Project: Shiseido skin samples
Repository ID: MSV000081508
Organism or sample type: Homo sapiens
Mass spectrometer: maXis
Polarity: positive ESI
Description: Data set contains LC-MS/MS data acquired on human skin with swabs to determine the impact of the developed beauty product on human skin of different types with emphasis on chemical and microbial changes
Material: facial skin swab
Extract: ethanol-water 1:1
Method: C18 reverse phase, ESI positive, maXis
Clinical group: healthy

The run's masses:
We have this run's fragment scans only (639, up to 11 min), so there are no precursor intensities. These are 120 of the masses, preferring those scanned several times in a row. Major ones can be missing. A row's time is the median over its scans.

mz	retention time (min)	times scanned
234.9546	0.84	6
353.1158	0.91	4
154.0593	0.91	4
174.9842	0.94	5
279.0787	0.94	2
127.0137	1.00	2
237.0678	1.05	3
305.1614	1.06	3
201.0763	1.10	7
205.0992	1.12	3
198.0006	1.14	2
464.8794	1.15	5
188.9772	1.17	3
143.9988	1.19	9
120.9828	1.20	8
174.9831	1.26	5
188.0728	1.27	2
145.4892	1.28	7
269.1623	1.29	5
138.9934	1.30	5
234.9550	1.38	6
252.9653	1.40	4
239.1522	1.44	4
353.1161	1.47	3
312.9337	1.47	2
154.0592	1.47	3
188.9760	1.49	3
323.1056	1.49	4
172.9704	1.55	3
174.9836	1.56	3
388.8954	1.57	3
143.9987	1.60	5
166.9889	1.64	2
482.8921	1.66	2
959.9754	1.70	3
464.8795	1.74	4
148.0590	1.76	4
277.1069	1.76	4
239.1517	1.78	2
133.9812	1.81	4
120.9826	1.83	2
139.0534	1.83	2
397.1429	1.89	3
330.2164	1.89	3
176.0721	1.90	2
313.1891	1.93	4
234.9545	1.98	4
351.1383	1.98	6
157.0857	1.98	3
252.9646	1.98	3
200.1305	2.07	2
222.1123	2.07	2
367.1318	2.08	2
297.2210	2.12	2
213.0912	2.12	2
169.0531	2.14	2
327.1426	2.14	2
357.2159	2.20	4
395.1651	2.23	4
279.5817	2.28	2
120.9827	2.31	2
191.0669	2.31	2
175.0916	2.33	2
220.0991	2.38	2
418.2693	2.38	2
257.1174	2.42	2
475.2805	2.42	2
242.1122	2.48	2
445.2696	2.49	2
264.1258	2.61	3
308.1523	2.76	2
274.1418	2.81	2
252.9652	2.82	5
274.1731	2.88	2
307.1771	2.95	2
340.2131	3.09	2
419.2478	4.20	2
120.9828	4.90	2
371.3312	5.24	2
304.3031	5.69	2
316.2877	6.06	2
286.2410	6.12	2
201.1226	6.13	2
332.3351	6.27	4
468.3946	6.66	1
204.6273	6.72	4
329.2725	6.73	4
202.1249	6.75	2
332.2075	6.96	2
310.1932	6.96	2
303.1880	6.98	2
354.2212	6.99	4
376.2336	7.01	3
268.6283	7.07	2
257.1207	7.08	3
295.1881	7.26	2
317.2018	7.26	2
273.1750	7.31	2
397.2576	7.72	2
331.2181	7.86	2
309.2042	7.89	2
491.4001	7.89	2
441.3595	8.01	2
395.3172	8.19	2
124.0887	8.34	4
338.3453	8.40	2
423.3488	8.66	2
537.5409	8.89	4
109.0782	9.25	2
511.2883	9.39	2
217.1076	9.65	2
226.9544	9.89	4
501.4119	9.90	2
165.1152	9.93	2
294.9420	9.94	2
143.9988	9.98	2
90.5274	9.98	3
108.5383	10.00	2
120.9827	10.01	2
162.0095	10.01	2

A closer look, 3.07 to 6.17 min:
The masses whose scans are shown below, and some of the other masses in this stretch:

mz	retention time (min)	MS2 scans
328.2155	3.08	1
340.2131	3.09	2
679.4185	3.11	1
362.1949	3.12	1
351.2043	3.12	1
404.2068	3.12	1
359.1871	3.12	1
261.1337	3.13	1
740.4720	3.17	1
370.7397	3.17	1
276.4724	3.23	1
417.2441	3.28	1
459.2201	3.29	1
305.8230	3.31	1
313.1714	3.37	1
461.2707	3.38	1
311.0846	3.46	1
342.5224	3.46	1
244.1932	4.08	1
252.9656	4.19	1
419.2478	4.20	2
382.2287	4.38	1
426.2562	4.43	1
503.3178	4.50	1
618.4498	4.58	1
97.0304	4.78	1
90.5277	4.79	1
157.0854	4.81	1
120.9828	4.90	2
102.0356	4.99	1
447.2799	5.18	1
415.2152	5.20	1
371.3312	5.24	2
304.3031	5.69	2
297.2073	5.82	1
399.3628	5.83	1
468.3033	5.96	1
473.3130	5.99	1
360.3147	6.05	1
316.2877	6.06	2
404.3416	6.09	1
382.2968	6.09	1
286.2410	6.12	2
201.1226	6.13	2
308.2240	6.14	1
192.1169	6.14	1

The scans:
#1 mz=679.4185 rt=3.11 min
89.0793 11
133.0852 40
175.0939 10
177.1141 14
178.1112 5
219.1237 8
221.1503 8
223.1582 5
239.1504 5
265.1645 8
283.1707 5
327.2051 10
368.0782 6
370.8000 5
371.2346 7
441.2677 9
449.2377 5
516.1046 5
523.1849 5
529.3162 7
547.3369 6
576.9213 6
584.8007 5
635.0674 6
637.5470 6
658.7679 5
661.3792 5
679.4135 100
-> [M+H]+ of C30H62O16, probably HO-PEG15-OH, OCCOCCOCCOCCOCCOCCOCCOCCOCCOCCOCCOCCOCCOCCOCCO. A better scan would help confirm this. Estimated probability 0.74.
Assigned peaks:
  133.0852 C6H13O3+
  177.1141 C8H17O4+
  219.1237 C10H19O5+
  239.1504 C10H23O6+
  265.1645 C12H25O6+
  283.1707 C19H23O2+
  327.2051 C14H31O8+
  371.2346 C27H31O+
  441.2677 C20H41O10+
  529.3162 C24H49O12+
  547.3369 C24H51O13+
  679.4135 C30H63O16+ precursor
Possible structures for C30H62O16 [M+H]+ (probability):
  HO-PEG15-OH, OCCOCCOCCOCCOCCOCCOCCOCCOCCOCCOCCOCCOCCOCCOCCO: 0.74
  other: 0.26

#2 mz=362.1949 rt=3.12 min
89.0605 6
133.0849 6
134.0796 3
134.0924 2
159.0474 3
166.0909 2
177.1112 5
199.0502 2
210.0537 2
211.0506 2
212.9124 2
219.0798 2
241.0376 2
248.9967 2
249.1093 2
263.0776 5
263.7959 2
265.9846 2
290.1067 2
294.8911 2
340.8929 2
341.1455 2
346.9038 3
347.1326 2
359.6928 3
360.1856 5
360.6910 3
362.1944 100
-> Fragments with one fitting formula: 134.0796 C5H12NO3+, 89.0605 C4H9O2+. No confident formula. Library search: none.

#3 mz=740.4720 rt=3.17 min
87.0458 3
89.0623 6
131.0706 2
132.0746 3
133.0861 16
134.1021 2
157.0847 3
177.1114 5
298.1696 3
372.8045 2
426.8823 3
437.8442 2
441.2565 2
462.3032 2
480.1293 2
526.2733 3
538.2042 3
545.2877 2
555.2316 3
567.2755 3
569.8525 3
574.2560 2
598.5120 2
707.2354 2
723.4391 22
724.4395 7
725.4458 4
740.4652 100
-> [M+NH4]+ of C32H66O17; best candidate, uncertain: HO-PEG16-OH, OCCOCCOCCOCCOCCOCCOCCOCCOCCOCCOCCOCCOCCOCCOCCOCCO. A better scan would help confirm this. Estimated probability 0.54.
Assigned peaks:
  87.0458 C4H7O2+
  131.0706 C6H11O3+
  133.0861 C6H13O3+
  157.0847 C8H13O3+
  177.1114 C8H17O4+
  723.4391 C32H67O17+
  740.4652 C32H70NO17+ precursor
Possible structures for C32H66O17 [M+NH4]+ (probability):
  HO-PEG16-OH, OCCOCCOCCOCCOCCOCCOCCOCCOCCOCCOCCOCCOCCOCCOCCOCCO: 0.54
  other: 0.46

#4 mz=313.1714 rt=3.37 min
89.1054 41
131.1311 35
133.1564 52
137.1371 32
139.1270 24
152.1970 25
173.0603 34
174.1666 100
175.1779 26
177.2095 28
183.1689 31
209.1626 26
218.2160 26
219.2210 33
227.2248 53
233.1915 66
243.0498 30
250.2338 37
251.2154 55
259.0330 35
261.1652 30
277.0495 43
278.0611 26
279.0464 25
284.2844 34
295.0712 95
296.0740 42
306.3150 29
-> Precursor loses C6H8O6 to 137.1371. Fragments with one fitting formula: 131.1311 C5H15N4+. No confident formula. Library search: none.

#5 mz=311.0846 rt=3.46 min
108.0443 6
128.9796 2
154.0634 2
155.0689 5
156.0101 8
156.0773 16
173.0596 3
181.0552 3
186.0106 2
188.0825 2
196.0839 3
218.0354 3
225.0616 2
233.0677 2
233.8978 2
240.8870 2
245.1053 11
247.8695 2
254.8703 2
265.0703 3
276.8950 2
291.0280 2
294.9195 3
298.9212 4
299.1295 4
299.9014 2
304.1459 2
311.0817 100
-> [M+H]+ of C12H14N4O4S; best candidate, uncertain: Sulfadimethoxine, COc1cc(NS(=O)(=O)c2ccc(N)cc2)nc(OC)n1. Estimated probability 0.58.
Assigned peaks:
  108.0443 C6H6NO+
  156.0773 C6H10N3O2+
  188.0825 C10H10N3O+
  225.0616 C8H9N4O4+
  233.0677 C10H9N4O3+
  245.1053 C12H13N4O2+
  311.0817 C12H15N4O4S+ precursor
Possible structures for C12H14N4O4S [M+H]+ (probability):
  Sulfadimethoxine, COc1cc(NS(=O)(=O)c2ccc(N)cc2)nc(OC)n1: 0.58
  other: 0.42

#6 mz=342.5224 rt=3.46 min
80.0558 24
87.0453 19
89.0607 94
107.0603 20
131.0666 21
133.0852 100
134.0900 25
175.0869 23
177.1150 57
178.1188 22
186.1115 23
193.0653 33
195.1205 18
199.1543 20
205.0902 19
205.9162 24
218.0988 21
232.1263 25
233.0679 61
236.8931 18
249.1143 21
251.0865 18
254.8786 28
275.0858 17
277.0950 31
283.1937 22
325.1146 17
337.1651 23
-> Fragments with one fitting formula: 89.0607 C4H9O2+, 87.0453 C4H7O2+. No confident formula. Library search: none.

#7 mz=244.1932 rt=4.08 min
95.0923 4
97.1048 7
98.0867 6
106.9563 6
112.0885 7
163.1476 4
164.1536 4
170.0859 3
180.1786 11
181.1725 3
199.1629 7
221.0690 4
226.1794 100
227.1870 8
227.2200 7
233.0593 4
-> Composition C13H26NO3+; not identified further. A better scan would help confirm this. Estimated probability 0.90.
Assigned peaks:
  163.1476 C12H19+
  226.1794 C13H24NO2+

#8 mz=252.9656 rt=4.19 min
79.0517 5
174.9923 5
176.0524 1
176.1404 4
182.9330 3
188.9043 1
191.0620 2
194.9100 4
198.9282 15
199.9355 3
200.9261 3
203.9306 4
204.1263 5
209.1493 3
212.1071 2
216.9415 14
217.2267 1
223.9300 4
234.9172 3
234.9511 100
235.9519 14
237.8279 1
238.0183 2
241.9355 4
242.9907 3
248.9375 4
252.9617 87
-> Likely inorganic or metal-containing ion. Estimated probability 0.80.

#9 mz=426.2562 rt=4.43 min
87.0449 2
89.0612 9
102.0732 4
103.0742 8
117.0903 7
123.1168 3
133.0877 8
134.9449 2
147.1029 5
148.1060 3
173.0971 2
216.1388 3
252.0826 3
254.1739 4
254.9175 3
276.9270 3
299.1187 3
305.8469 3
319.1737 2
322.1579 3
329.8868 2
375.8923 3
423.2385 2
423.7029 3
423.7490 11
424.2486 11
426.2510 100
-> Fragments with one fitting formula: 89.0612 C4H9O2+, 87.0449 C4H7O2+. No confident formula. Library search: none.

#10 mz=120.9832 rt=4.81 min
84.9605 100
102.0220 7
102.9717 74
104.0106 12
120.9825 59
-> Likely inorganic or metal-containing ion. A better scan would help confirm this. Estimated probability 0.76.

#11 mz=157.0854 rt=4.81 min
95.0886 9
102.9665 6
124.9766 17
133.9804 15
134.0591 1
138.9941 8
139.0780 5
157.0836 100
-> Likely inorganic or metal-containing ion. A better scan would help confirm this. Estimated probability 0.73.

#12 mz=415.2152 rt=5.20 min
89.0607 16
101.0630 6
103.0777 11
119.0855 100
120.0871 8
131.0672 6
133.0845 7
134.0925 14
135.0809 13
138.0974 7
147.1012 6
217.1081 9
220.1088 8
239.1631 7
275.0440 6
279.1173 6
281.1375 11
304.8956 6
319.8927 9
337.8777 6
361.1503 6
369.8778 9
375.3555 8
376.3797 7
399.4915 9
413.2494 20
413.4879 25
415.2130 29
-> C24H31O6+; most likely C24H30O6 as [M+H]+. No structure assigned. A better scan would help confirm this. Estimated probability 0.76.
Assigned peaks:
  119.0855 C9H11+
  135.0809 C9H11O+
  147.1012 C7H15O3+
  217.1081 C10H17O5+
  239.1631 C14H23O3+
  281.1375 C15H21O5+
  415.2130 C24H31O6+ precursor

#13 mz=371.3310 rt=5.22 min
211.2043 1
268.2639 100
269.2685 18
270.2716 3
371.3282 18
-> Ion formula probably C21H43N2O3+. Estimated probability 0.77.
Assigned peaks:
  268.2639 C17H34NO+
  371.3282 C21H43N2O3+ precursor

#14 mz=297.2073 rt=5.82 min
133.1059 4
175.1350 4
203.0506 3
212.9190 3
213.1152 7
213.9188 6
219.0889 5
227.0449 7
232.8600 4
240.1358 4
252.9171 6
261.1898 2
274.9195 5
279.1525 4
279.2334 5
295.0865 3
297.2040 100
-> Ion formula probably C15H30NaO4+. This ion alone may not settle the call.

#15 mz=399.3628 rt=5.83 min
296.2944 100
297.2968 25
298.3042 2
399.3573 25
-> Likely pendecamaine, CCCCCCCCCCCCCCCC(=O)NCCC[N+](C)(C)CC(=O)[O-] or a close isomer (C23H46N2O3, [M+H]+). Estimated probability 0.80.
Assigned peaks:
  296.2944 C19H38NO+
  399.3573 C23H47N2O3+ precursor

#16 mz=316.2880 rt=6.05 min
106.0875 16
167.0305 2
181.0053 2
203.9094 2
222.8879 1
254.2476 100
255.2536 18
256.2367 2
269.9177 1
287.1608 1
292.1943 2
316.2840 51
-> Likely N-[2-(2-hydroxyethoxy)ethyl]tetradecanamide, CCCCCCCCCCCCCC(=O)NCCOCCO or a close isomer (C18H37NO3, [M+H]+). Estimated probability 0.79.
Assigned peaks:
  106.0875 C4H12NO2+
  254.2476 C16H32NO+
  316.2840 C18H38NO3+ precursor

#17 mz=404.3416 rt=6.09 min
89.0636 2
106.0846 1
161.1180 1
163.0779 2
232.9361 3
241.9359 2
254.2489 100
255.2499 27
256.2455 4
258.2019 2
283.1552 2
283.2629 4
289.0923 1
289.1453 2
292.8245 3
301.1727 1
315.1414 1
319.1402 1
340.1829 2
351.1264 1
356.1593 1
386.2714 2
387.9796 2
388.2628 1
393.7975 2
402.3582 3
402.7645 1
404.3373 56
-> Ion formula probably C22H46NO5+. A better scan would help confirm this. Estimated probability 0.62.
Assigned peaks:
  254.2489 C16H32NO+
  283.2629 C18H35O2+
  404.3373 C22H46NO5+ precursor

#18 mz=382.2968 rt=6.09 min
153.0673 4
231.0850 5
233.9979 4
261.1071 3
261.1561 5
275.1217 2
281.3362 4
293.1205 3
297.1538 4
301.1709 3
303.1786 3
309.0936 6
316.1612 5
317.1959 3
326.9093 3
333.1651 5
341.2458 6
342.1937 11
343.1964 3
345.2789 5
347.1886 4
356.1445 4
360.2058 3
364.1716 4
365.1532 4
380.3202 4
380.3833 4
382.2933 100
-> Ion formula probably C20H41NNaO4+. This ion alone may not settle the call.

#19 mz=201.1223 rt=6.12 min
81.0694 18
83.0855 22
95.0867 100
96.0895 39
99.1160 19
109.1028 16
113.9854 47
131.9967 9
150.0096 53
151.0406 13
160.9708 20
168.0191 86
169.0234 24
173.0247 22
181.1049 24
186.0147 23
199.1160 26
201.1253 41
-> Fragments with one fitting formula: 99.1160 C7H15+, 95.0867 C7H11+, 83.0855 C6H11+. No confident formula. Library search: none.

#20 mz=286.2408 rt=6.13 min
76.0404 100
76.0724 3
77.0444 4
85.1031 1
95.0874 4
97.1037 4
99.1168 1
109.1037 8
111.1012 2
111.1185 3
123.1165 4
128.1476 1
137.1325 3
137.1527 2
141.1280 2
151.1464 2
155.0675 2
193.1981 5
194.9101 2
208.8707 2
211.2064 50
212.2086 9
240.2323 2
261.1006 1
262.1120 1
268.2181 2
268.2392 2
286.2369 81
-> Likely Gly-C14:0, CCCCCCCCCCCCCC(=O)NCC(=O)O or a close isomer (C16H31NO3, [M+H]+). Estimated probability 0.86. Class: Carboxylic acids and derivatives.
Assigned peaks:
  76.0404 C2H6NO2+
  95.0874 C7H11+
  211.2064 C14H27O+
  286.2369 C16H32NO3+ precursor

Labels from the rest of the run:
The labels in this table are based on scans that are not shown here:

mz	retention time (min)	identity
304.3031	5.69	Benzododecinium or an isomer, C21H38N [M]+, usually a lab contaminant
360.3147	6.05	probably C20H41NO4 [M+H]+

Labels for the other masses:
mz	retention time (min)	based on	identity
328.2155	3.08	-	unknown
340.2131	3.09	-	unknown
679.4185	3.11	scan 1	likely HO-PEG15-OH, C30H62O16 [M+H]+, usually a lab contaminant
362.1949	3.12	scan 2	unknown
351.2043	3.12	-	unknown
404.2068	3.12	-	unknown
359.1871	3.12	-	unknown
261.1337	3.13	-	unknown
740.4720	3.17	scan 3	tentatively HO-PEG16-OH, C32H66O17 [M+NH4]+, usually a lab contaminant
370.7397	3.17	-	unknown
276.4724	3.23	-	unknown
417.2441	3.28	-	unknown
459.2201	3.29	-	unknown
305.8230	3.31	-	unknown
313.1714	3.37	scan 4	unknown
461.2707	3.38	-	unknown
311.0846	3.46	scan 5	tentatively Sulfadimethoxine, C12H14N4O4S [M+H]+, often an added standard
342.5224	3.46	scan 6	unknown
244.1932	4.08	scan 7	probably C13H26NO3+
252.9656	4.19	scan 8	probably an inorganic or metal-containing ion
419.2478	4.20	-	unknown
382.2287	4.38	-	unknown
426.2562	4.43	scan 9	unknown
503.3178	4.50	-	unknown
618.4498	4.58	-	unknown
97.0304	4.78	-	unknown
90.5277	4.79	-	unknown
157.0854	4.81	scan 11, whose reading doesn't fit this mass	unknown
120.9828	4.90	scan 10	probably an inorganic or metal-containing ion
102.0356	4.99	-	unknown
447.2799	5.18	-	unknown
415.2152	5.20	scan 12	probably C24H30O6 [M+H]+
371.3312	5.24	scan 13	tentatively C21H43N2O3+
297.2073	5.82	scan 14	tentatively C15H30NaO4+
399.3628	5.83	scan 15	likely pendecamaine or an isomer, C23H46N2O3 [M+H]+, usually a lab contaminant
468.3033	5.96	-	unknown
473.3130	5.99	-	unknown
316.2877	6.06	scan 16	likely N-[2-(2-hydroxyethoxy)ethyl]tetradecanamide or an isomer, C18H37NO3 [M+H]+, usually a lab contaminant
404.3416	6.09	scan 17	tentatively C22H46NO5+
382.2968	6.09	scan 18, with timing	probably [M+Na]+ of the molecule that gives 360.3147 (C20H41NO4)
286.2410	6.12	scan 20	likely Gly-C14:0 or an isomer, C16H31NO3 [M+H]+
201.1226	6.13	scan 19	unknown
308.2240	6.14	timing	probably [M+Na]+ of the molecule that gives 286.2410 (likely Gly-C14:0 or an isomer)
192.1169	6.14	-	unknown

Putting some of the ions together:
- At 6.05 min, 2 masses probably come from one molecule, C20H41NO4: 360.3147 [M+H]+ and 382.2968 [M+Na]+.
- At 6.12 min, 2 masses probably come from one molecule, likely Gly-C14:0 or an isomer (C16H31NO3): 286.2410 [M+H]+ and 308.2240 [M+Na]+.